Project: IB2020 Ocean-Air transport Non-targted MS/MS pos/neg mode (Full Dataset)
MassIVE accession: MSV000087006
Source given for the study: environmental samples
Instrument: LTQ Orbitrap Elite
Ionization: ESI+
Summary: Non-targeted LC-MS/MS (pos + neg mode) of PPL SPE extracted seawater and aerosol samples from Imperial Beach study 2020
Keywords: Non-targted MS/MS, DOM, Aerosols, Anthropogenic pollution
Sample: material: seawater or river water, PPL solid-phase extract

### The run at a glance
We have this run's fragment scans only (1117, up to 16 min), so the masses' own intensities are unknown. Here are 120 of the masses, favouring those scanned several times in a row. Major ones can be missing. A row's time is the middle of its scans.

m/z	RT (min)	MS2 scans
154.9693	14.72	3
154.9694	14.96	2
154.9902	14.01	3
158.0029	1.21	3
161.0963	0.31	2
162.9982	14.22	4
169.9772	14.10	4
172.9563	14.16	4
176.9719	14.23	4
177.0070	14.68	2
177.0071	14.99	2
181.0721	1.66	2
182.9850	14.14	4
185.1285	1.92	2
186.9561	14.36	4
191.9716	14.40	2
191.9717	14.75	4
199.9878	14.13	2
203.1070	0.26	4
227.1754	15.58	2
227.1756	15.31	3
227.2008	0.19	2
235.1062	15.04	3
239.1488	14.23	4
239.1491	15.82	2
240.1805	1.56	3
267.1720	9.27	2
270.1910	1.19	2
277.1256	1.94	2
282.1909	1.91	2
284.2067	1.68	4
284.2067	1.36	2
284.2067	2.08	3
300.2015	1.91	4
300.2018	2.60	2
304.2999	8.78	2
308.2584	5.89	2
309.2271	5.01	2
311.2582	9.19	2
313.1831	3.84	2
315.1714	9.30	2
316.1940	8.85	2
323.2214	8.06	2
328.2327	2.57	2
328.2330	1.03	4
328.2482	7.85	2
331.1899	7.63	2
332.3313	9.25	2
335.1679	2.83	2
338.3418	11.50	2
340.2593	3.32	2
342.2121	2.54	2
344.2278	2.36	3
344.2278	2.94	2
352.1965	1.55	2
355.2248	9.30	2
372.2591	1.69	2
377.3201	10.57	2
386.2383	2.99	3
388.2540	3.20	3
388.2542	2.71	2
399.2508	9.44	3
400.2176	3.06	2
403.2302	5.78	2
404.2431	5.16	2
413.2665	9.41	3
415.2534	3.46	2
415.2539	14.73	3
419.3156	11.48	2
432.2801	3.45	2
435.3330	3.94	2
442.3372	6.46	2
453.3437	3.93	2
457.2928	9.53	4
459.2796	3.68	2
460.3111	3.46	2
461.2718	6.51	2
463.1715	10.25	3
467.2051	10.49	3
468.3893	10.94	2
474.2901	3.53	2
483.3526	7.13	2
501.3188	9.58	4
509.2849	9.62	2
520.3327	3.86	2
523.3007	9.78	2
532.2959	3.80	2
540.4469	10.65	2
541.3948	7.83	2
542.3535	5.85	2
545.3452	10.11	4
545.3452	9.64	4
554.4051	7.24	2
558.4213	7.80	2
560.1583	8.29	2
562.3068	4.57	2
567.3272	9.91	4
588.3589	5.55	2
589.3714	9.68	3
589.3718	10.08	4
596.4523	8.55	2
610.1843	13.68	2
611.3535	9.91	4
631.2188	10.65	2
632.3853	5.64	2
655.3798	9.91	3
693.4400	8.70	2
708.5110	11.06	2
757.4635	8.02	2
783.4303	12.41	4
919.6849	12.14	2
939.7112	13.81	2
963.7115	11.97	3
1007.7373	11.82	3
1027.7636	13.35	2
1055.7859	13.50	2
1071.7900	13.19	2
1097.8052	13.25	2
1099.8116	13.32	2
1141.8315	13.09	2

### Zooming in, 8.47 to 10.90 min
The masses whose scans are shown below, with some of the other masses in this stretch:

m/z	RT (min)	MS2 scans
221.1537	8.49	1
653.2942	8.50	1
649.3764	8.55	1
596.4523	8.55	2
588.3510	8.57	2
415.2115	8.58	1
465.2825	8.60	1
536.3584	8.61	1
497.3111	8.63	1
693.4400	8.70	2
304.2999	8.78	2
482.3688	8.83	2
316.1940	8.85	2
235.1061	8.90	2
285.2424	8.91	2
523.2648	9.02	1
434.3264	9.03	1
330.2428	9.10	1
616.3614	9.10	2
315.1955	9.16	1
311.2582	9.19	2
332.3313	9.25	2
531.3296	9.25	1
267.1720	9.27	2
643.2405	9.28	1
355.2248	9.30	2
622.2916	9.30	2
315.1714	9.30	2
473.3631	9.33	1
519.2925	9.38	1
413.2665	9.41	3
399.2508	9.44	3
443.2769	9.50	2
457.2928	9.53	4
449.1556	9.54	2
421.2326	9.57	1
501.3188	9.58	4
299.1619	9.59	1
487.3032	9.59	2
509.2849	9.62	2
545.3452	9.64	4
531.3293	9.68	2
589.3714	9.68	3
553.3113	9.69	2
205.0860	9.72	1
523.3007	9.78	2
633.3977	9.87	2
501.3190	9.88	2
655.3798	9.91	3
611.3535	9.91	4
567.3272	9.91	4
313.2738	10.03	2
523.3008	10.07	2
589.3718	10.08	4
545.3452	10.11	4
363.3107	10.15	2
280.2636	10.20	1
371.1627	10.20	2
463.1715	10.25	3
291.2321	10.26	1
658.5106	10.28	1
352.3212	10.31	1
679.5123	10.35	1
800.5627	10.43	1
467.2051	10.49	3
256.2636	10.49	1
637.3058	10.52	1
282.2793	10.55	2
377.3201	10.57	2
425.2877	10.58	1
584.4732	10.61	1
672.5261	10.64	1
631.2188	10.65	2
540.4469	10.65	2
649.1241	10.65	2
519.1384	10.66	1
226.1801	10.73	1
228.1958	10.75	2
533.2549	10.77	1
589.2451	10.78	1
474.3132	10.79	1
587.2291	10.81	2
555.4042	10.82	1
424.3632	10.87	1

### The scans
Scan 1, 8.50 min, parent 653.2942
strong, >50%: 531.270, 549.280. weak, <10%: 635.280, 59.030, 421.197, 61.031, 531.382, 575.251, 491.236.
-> C34H46NaO11+; most likely C34H46O11 as [M+Na]+. No structure assigned.
Peak formulas, by exact mass: 635.280 = C34H44NaO10+ (H2O lost) | 549.280 = C31H42NaO7+ (C3H4O4 lost) | 531.270 = C31H40NaO6+ (C3H6O5 lost) | 421.197 = C24H30NaO5+

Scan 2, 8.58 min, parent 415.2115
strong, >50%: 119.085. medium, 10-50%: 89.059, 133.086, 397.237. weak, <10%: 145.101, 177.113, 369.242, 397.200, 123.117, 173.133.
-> The ion is C24H31O6+.
Peak formulas, by exact mass: 397.200 = C24H29O5+ (H2O lost) | 145.101 = C11H13+ | 123.117 = C9H15+ | 119.085 = C9H11+

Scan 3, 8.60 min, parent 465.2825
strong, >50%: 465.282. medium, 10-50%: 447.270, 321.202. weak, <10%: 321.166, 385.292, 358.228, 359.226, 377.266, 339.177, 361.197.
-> C24H42NaO7+; most likely C24H42O7 as [M+Na]+. No structure assigned.
Peak formulas, by exact mass: 465.282 = C24H42NaO7+ (precursor) | 447.270 = C24H40NaO6+ (H2O lost) | 361.197 = C19H30NaO5+ (C5H12O2 lost) | 339.177 = C16H28NaO6+ (C8H14O lost) | 321.202 = C17H30NaO4+ (C7H12O3 lost) | 321.166 = C16H26NaO5+ (C8H16O2 lost)

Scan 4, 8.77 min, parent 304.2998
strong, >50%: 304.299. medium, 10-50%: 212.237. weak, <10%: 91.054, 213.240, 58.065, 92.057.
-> The ion is C21H38N+. Likely class: Benzene and substituted derivatives.
Peak formulas, by exact mass: 304.299 = C21H38N+ (precursor) | 212.237 = C14H30N+ (C7H8 lost) | 91.054 = C7H7+ | 58.065 = C3H8N+

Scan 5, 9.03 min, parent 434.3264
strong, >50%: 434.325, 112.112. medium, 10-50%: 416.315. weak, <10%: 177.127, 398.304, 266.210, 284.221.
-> The ion is C26H44NO4+.
Peak formulas, by exact mass: 434.325 = C26H44NO4+ (precursor) | 416.315 = C26H42NO3+ (H2O lost) | 398.304 = C26H40NO2+ (2 H2O lost) | 177.127 = C12H17O+ | 112.112 = C7H14N+

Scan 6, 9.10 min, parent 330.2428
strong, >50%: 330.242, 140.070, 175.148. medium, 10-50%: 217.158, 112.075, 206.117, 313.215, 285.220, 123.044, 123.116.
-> The ion is C21H32NO2+.
Peak formulas, by exact mass: 330.242 = C21H32NO2+ (precursor) | 313.215 = C21H29O2+ (NH3 lost) | 285.220 = C20H29O+ (CH3NO lost) | 217.158 = C15H21O+ (C6H11NO lost) | 206.117 = C12H16NO2+ (C9H16 lost) | 175.148 = C13H19+ (C8H13NO2 lost) | 140.070 = C7H10NO2+ (C14H22 lost) | 123.116 = C9H15+ | 123.044 = C7H7O2+ | 112.075 = C6H10NO+

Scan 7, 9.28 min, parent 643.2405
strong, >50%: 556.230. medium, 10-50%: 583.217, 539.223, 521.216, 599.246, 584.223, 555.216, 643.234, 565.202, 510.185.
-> Tentative composition C34H35N4O9+.
Peak formulas, by exact mass: 643.234 = C34H35N4O9+ (precursor) | 583.217 = C32H31N4O7+ (C2H4O2 lost) | 565.202 = C29H31N3O9+• | 556.230 = C33H34NO7+ (CHN3O2 lost) | 510.185 = C26H28N3O8+ (C8H7NO lost)

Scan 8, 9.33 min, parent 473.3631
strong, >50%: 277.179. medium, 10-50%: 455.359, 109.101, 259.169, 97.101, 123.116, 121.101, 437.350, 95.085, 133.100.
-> The ion is C30H49O4+.
Peak formulas, by exact mass: 277.179 = C17H25O3+ (C13H24O lost) | 259.169 = C17H23O2+ | 133.100 = C10H13+ | 123.116 = C9H15+ | 121.101 = C9H13+ | 109.101 = C8H13+ | 97.101 = C7H13+ | 95.085 = C7H11+

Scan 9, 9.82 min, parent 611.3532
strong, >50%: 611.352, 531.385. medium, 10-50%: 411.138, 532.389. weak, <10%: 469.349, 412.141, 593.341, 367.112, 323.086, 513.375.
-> Tentative composition C27H57NaO11P+.
Possible structures for C27H57O11P [M+Na]+ (probability): CCCCCCCCCCCCCOCCOCCOCCOCCOCCOCCOCCOP(=O)(O)O (in silico), p=0.14 | none of these, p=0.86
Peak formulas, by exact mass: 611.352 = C27H57NaO11P+ (precursor) | 593.341 = C27H55NaO10P+ (H2O lost) | 531.385 = C27H56NaO8+ (HPO3 lost) | 469.349 = C25H50NaO6+ (C2H7O5P lost) | 411.138 = C14H29NaO10P+ | 367.112 = C12H25NaO9P+

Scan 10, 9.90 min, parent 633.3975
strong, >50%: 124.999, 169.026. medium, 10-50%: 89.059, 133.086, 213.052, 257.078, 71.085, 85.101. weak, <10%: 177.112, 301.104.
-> By mass alone: 133.086 C6H13O3+, 89.059 C4H9O2+, 85.101 C6H13+, 71.085 C5H11+. Often a marker: 133.086 (polyethylene glycol unit), 89.059 (polyethylene glycol unit); isomers are possible. Candidate ion formulas, none certain: C29H62O12P+ 0.15; C34H58NaO9+ 0.13.

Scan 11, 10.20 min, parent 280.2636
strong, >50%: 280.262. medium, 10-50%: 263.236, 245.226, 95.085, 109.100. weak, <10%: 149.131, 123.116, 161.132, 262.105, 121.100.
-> A weak lead: FA 18:2 amide, C18H33NO, [M+H]+.
Peak formulas, by exact mass: 280.262 = C18H34NO+ (precursor) | 263.236 = C18H31O+ (NH3 lost) | 245.226 = C18H29+ (H2O + NH3 lost) | 149.131 = C11H17+ (C7H17NO lost) | 123.116 = C9H15+ (C9H19NO lost) | 121.100 = C9H13+ (C9H21NO lost) | 109.100 = C8H13+ (C10H21NO lost) | 95.085 = C7H11+ (C11H23NO lost)

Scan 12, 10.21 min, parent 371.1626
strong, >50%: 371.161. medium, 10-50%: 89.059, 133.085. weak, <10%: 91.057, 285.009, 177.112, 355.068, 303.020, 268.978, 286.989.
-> Likely siloxane background ion. A better scan would help confirm this.

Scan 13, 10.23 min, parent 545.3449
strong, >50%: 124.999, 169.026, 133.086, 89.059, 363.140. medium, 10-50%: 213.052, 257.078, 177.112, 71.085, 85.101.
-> [M+H]+ of C25H53O10P; a weak lead is CCCCCCCCCCCCCOCCOCCOCCOCCOCCOCCOP(=O)(O)O or something close to it.
Possible structures for C25H53O10P [M+H]+ (probability): CCCCCCCCCCCCCOCCOCCOCCOCCOCCOCCOP(=O)(O)O, p=0.18 | CC(C)CCCCCCCCCCOCCOCCOCCOCCOCCOCCOP(=O)(O)O, p=0.08 | none of these, p=0.74
Peak formulas, by exact mass: 363.140 = C12H28O10P+ (C13H26 lost) | 257.078 = C8H18O7P+ | 213.052 = C6H14O6P+ | 177.112 = C8H17O4+ | 169.026 = C4H10O5P+ | 133.086 = C6H13O3+ | 124.999 = C2H6O4P+ | 89.059 = C4H9O2+ | 85.101 = C6H13+ | 71.085 = C5H11+

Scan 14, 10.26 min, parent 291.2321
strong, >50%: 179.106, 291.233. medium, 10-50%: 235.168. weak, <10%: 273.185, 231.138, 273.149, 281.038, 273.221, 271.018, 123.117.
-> Neutral losses: C4H8 to 235.168. Candidate ion formulas, none certain: C19H31O2+ 0.96. Top candidate: [M+H]+ of C19H30O2. Under C19H31O2+: fragments: 235.168 C15H23O2+, 179.106 C11H15O2+, 123.117 C9H15+.

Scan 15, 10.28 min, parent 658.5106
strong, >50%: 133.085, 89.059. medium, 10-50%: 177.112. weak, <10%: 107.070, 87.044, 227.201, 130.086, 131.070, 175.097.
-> C33H72NO11+; most likely C33H68O11 as [M+NH4]+. No structure assigned. Likely class: Organooxygen compounds.
Possible structures for C33H68O11 [M+NH4]+ (probability): C13-Alcohol-10-ethoxylate, CCCCCCCCCCCCCOCCOCCOCCOCCOCCOCCOCCOCCOCCOCCO, p=0.23 | CCCCCCCCCCCC(C)OCCOCCOCCOCCOCCOCCOCCOCCOCCOCCO, p=0.20 | CC(C)CCCCCCCCCCOCCOCCOCCOCCOCCOCCOCCOCCOCCOCCO, p=0.05 | none of these, p=0.52
Peak formulas, by exact mass: 177.112 = C8H17O4+ | 133.085 = C6H13O3+ | 107.070 = C4H11O3+ | 89.059 = C4H9O2+ | 87.044 = C4H7O2+

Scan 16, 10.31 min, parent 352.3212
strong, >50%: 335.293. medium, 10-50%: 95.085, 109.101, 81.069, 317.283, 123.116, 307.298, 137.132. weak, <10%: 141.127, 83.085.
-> A weak lead: FA 22:3, C22H38O2, [M+NH4]+.
Peak formulas, by exact mass: 335.293 = C22H39O2+ (NH3 lost) | 317.283 = C22H37O+ (H2O + NH3 lost) | 307.298 = C21H39O+ (CH3NO lost) | 141.127 = C9H17O+ | 137.132 = C10H17+ | 123.116 = C9H15+ | 109.101 = C8H13+ | 95.085 = C7H11+ | 83.085 = C6H11+ | 81.069 = C6H9+

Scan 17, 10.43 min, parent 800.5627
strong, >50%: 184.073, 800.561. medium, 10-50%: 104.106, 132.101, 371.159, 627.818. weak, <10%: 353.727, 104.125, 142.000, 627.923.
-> By mass alone: 132.101 C6H14NO2+, 104.106 C5H14NO+. Often a marker: 104.106 (choline); isomers are possible.

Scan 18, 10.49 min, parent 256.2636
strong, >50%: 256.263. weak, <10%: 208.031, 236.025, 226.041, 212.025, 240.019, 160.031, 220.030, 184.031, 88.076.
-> Tentative composition C16H34NO+. A better scan would help confirm this.

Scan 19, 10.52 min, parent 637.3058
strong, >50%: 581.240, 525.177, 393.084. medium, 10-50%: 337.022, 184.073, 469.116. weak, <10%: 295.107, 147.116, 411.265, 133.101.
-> [M+H]+ of C33H50O8P2; best candidate, uncertain: CC(C)(C)c1ccc(OP2(=O)OCC3(CO2)COP(=O)(Oc2ccc(C(C)(C)C)cc2C(C)(C)C)OC3)c(C(C)(C)C)c1.
Possible structures for C33H50O8P2 [M+H]+ (probability): CC(C)(C)c1ccc(OP2(=O)OCC3(CO2)COP(=O)(Oc2ccc(C(C)(C)C)cc2C(C)(C)C)OC3)c(C(C)(C)C)c1, p=0.63 | none of these, p=0.37
Peak formulas, by exact mass: 581.240 = C29H43O8P2+ (C4H8 lost) | 525.177 = C25H35O8P2+ (C8H16 lost) | 469.116 = C21H27O8P2+ (C12H24 lost) | 411.265 = C23H40O4P+ | 393.084 = C15H23O8P2+ | 337.022 = C11H15O8P2+ | 147.116 = C11H15+ | 133.101 = C10H13+

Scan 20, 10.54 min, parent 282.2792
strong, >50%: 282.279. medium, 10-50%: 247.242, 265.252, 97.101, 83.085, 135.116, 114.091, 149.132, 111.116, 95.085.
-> A weak lead: FA 18:1 amide, C18H35NO, [M+H]+.
Peak formulas, by exact mass: 282.279 = C18H36NO+ (precursor) | 265.252 = C18H33O+ (NH3 lost) | 247.242 = C18H31+ (H2O + NH3 lost) | 149.132 = C11H17+ | 135.116 = C10H15+ | 114.091 = C6H12NO+ (C12H24 lost) | 111.116 = C8H15+ (C10H21NO lost) | 97.101 = C7H13+ (C11H23NO lost) | 95.085 = C7H11+ (C11H25NO lost) | 83.085 = C6H11+ (C12H25NO lost)

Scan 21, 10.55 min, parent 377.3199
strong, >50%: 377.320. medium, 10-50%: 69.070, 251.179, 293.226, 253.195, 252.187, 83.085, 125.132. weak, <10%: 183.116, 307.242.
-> The ion is C28H41+.
Peak formulas, by exact mass: 377.320 = C28H41+ (precursor) | 307.242 = C23H31+ (C5H10 lost) | 293.226 = C22H29+ (C6H12 lost) | 253.195 = C19H25+ (C9H16 lost) | 252.187 = C19H24+• | 251.179 = C19H23+ (C9H18 lost) | 183.116 = C14H15+ (C14H26 lost) | 125.132 = C9H17+ | 83.085 = C6H11+ | 69.070 = C5H9+

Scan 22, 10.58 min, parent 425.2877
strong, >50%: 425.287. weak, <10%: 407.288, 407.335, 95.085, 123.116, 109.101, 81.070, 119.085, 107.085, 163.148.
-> Tentative composition C22H42NaO6+. A better scan would help confirm this.
Peak formulas, by exact mass: 425.287 = C22H42NaO6+ (precursor) | 163.148 = C12H19+ | 123.116 = C9H15+ | 119.085 = C9H11+ | 109.101 = C8H13+ | 107.085 = C8H11+ | 95.085 = C7H11+ | 81.070 = C6H9+

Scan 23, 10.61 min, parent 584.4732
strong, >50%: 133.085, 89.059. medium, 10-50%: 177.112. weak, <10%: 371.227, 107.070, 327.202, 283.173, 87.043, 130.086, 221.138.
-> [M+NH4]+ of C30H62O9; a weak lead is CCCCCCCCCCCCCCOCCOCCOCCOCCOCCOCCOCCOCCO or something close to it.
Peak formulas, by exact mass: 371.227 = C16H35O9+ | 177.112 = C8H17O4+ | 133.085 = C6H13O3+ | 107.070 = C4H11O3+ | 89.059 = C4H9O2+

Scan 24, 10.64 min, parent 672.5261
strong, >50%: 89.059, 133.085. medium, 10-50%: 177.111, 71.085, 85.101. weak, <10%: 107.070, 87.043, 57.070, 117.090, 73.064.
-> [M+NH4]+ of C34H70O11; a weak lead is CCCCCCCCCCCCCCOCCOCCOCCOCCOCCOCCOCCOCCOCCOCCO or something close to it. Likely class: Organooxygen compounds.
Possible structures for C34H70O11 [M+NH4]+ (probability): CCCCCCCCCCCCCCOCCOCCOCCOCCOCCOCCOCCOCCOCCOCCO, p=0.43 | none of these, p=0.57
Peak formulas, by exact mass: 177.111 = C8H17O4+ | 133.085 = C6H13O3+ | 117.090 = C6H13O2+ | 107.070 = C4H11O3+ | 89.059 = C4H9O2+ | 87.043 = C4H7O2+ | 85.101 = C6H13+ | 73.064 = C4H9O+ | 71.085 = C5H11+ | 57.070 = C4H9+

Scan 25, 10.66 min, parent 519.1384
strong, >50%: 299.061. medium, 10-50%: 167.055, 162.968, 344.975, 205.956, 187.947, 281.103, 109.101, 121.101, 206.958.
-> Likely siloxane background ion. A better scan would help confirm this.

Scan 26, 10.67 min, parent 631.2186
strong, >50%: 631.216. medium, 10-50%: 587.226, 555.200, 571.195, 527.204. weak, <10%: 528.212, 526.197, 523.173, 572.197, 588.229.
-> C36H31N4O7+; most likely C36H30N4O7 as [M+H]+. No structure assigned.
Possible structures for C36H30N4O7 [M+H]+ (probability): C=CC1=C(C(=O)OC)c2cc3[nH]c(cc4nc(c5c6[nH]c(cc1n2)c(C)c6C(=O)C5C(=O)OC)C(C=CC(=O)O)=C4C)c(C)c3C=C, p=0.22 | none of these, p=0.78
Peak formulas, by exact mass: 631.216 = C36H31N4O7+ (precursor) | 587.226 = C35H31N4O5+ (CO2 lost) | 571.195 = C34H27N4O5+ (C2H4O2 lost) | 555.200 = C34H27N4O4+ (C2H4O3 lost)

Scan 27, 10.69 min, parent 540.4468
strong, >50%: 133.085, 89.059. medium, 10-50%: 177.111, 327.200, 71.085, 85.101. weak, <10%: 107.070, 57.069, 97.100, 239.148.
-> [M+NH4]+ of C28H58O8; a weak lead is CCCCCCCCCCCCCCOCCOCCOCCOCCOCCOCCOCCO or something close to it. Likely class: Organooxygen compounds.
Peak formulas, by exact mass: 327.200 = C14H31O8+ | 107.070 = C4H11O3+ | 97.100 = C7H13+ | 85.101 = C6H13+ | 71.085 = C5H11+ | 57.069 = C4H9+

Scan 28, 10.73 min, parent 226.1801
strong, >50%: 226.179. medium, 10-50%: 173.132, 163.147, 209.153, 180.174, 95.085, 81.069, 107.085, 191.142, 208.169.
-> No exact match. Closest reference: Brassylic acid, O=C(O)CCCCCCCCCCCC(=O)O ([M+H-H2O]+ 227.1642), shifted by -0.9840 (+HN -O). That gives C13H24NO2+. Treat the relationship as a lead only.
Peak formulas, by exact mass: 226.179 = C13H24NO2+ (precursor) | 209.153 = C13H21O2+ (NH3 lost) | 208.169 = C13H22NO+ (H2O lost) | 191.142 = C13H19O+ (H2O + NH3 lost) | 180.174 = C12H22N+ (CH2O2 lost) | 173.132 = C13H17+ (2 H2O + NH3 lost) | 163.147 = C12H19+ (CH5NO2 lost) | 107.085 = C8H11+ (C5H13NO2 lost) | 95.085 = C7H11+ (C6H13NO2 lost) | 81.069 = C6H9+ (C7H15NO2 lost)

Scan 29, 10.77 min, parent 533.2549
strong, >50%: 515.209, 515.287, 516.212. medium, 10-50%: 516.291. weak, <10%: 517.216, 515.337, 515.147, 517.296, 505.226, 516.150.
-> Tentative composition C33H33N4O3+. A better scan would help confirm this.

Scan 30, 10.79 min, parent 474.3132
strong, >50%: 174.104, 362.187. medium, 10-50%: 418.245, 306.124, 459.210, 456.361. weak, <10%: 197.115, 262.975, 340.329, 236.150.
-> Tentative composition C28H45NO3P+. A better scan would help confirm this.
Possible structures for C28H44NO3P [M+H]+ (probability): CC(C)(C)c1ccc(OP(N)(=O)Oc2ccc(C(C)(C)C)cc2C(C)(C)C)c(C(C)(C)C)c1 (in silico), p=0.11 | none of these, p=0.89
Peak formulas, by exact mass: 362.187 = C20H29NO3P+ (C8H16 lost) | 306.124 = C16H21NO3P+ (C12H24 lost)

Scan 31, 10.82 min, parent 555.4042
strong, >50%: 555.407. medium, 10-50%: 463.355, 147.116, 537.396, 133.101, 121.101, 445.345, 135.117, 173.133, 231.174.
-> By mass alone: 147.116 C11H15+, 133.101 C10H13+.

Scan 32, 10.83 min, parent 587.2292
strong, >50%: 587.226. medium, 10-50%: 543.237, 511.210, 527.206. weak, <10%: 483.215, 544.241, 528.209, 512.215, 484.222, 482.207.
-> Tentative composition C35H31N4O5+. A better scan would help confirm this.
Possible structures for C35H30N4O5 [M+H]+ (probability): C=CC1=C(C)c2cc3[nH]c(c(C=CC(=O)O)c3C)c3c4nc(cc5[nH]c(cc1n2)c(C)c5C=C)C(C)=C4C(=O)C3C(=O)OC, p=0.27 | none of these, p=0.73
Peak formulas, by exact mass: 587.226 = C35H31N4O5+ (precursor) | 543.237 = C34H31N4O3+ (CO2 lost) | 527.206 = C33H27N4O3+ (C2H4O2 lost) | 511.210 = C33H27N4O2+ (C2H4O3 lost)

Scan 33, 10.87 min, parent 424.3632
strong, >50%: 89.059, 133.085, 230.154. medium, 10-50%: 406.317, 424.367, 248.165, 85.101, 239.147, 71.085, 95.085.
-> [M+NH4]+ of C22H46O6; probably Laureth-5, CCCCCCCCCCCCOCCOCCOCCOCCOCCO or a near isomer.
Peak formulas, by exact mass: 239.147 = C10H23O6+ (C12H27N lost) | 95.085 = C7H11+ | 85.101 = C6H13+ | 71.085 = C5H11+

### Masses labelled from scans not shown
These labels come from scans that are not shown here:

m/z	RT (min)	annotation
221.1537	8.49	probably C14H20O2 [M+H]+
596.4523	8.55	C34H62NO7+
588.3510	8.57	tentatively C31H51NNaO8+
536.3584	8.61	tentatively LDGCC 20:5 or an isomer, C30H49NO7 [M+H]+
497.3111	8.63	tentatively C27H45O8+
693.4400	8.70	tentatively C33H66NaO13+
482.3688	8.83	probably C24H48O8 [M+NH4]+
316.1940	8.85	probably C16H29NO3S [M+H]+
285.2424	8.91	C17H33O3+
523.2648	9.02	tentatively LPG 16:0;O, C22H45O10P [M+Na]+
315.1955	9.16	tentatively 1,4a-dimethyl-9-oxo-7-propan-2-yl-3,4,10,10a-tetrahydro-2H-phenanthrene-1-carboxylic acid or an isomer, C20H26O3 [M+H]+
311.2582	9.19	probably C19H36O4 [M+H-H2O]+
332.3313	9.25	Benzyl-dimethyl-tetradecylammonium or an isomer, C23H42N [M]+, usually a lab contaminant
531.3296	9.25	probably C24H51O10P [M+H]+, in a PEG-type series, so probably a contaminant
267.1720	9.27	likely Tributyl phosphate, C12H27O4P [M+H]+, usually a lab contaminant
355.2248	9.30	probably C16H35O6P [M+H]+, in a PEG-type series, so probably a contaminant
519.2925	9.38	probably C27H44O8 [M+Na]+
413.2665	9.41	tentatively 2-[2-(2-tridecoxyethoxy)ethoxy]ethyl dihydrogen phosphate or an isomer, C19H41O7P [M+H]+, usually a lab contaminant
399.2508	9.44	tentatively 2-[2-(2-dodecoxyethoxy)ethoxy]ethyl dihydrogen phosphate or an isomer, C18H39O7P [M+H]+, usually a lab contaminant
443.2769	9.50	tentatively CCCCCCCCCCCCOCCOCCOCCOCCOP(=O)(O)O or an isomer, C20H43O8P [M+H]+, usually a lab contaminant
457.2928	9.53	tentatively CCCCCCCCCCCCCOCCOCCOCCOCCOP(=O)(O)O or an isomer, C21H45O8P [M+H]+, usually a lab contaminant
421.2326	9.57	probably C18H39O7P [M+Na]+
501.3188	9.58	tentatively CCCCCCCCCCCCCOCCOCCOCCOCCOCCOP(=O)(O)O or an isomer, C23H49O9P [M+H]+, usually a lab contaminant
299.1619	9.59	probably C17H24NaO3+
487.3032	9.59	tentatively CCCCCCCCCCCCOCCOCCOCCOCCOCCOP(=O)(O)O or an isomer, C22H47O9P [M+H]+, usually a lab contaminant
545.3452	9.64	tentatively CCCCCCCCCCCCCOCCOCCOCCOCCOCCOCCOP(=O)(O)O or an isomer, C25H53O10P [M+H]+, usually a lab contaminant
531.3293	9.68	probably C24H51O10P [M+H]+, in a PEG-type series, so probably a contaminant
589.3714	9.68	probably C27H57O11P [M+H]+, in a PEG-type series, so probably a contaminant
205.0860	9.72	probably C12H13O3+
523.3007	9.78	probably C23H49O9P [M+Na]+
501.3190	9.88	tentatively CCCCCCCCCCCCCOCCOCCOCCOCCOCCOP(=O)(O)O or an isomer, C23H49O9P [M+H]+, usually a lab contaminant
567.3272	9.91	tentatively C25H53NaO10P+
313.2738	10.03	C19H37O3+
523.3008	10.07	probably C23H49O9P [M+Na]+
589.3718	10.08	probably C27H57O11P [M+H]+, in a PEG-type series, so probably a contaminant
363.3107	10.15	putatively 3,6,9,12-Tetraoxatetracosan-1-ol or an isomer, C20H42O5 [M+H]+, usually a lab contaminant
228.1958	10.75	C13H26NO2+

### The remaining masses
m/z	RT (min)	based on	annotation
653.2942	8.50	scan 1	probably C34H46O11 [M+Na]+
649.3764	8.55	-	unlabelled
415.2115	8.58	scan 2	C24H31O6+
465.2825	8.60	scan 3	probably C24H42O7 [M+Na]+
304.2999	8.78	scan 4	C21H38N+
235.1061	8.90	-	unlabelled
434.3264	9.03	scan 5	C26H44NO4+
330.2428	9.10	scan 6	C21H32NO2+
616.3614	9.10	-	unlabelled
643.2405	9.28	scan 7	tentatively C34H35N4O9+
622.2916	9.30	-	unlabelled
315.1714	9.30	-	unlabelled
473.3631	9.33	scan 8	C30H49O4+
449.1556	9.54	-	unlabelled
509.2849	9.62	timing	probably [M+Na]+ of the molecule that gives 487.3032 (tentatively CCCCCCCCCCCCOCCOCCOCCOCCOCCOP(=O)(O)O or an isomer), usually a lab contaminant
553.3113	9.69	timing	probably [M+Na]+ of the molecule that gives 531.3293 (C24H51O10P), in a PEG-type series, so probably a contaminant
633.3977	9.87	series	likely an ethoxylated polymer, one of a series with steps of C2H4O
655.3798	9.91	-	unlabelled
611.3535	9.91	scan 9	tentatively C27H57NaO11P+
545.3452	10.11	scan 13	tentatively CCCCCCCCCCCCCOCCOCCOCCOCCOCCOCCOP(=O)(O)O or an isomer, C25H53O10P [M+H]+, usually a lab contaminant
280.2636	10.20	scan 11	tentatively FA 18:2 amide, C18H33NO [M+H]+
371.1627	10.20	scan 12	probably a siloxane background ion
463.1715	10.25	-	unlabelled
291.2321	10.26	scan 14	unlabelled
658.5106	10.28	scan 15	probably C33H68O11 [M+NH4]+
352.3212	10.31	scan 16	tentatively FA 22:3, C22H38O2 [M+NH4]+
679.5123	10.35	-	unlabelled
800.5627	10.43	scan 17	unlabelled
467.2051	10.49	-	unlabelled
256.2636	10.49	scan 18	tentatively C16H34NO+
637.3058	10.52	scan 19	tentatively CC(C)(C)c1ccc(OP2(=O)OCC3(CO2)COP(=O)(Oc2ccc(C(C)(C)C)cc2C(C)(C)C)OC3)c(C(C)(C)C)c1, C33H50O8P2 [M+H]+, usually a lab contaminant
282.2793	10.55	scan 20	tentatively FA 18:1 amide, C18H35NO [M+H]+, usually a lab contaminant
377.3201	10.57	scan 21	C28H41+
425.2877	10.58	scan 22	tentatively C22H42NaO6+
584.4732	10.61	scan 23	tentatively CCCCCCCCCCCCCCOCCOCCOCCOCCOCCOCCOCCOCCO or an isomer, C30H62O9 [M+NH4]+, usually a lab contaminant
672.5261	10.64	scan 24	tentatively CCCCCCCCCCCCCCOCCOCCOCCOCCOCCOCCOCCOCCOCCOCCO or an isomer, C34H70O11 [M+NH4]+, usually a lab contaminant
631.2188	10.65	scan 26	probably C36H30N4O7 [M+H]+
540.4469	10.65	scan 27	tentatively CCCCCCCCCCCCCCOCCOCCOCCOCCOCCOCCOCCO or an isomer, C28H58O8 [M+NH4]+, usually a lab contaminant
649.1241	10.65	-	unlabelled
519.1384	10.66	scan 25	probably a siloxane background ion
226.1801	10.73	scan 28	C13H24NO2+
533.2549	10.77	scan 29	tentatively C33H33N4O3+
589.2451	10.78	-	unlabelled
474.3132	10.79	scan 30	tentatively C28H45NO3P+
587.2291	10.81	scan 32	tentatively C35H31N4O5+
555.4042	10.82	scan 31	unlabelled
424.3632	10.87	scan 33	likely Laureth-5 or an isomer, C22H46O6 [M+NH4]+, usually a lab contaminant

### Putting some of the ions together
- At 9.59 min, 2 masses probably come from one molecule, tentatively CCCCCCCCCCCCOCCOCCOCCOCCOCCOP(=O)(O)O or an isomer (C22H47O9P), usually a lab contaminant: 487.3032 [M+H]+ and 509.2849 [M+Na]+.
- At 9.68 min, 2 masses probably come from one molecule, C24H51O10P, in a PEG-type series, so probably a contaminant: 531.3293 [M+H]+ and 553.3113 [M+Na]+.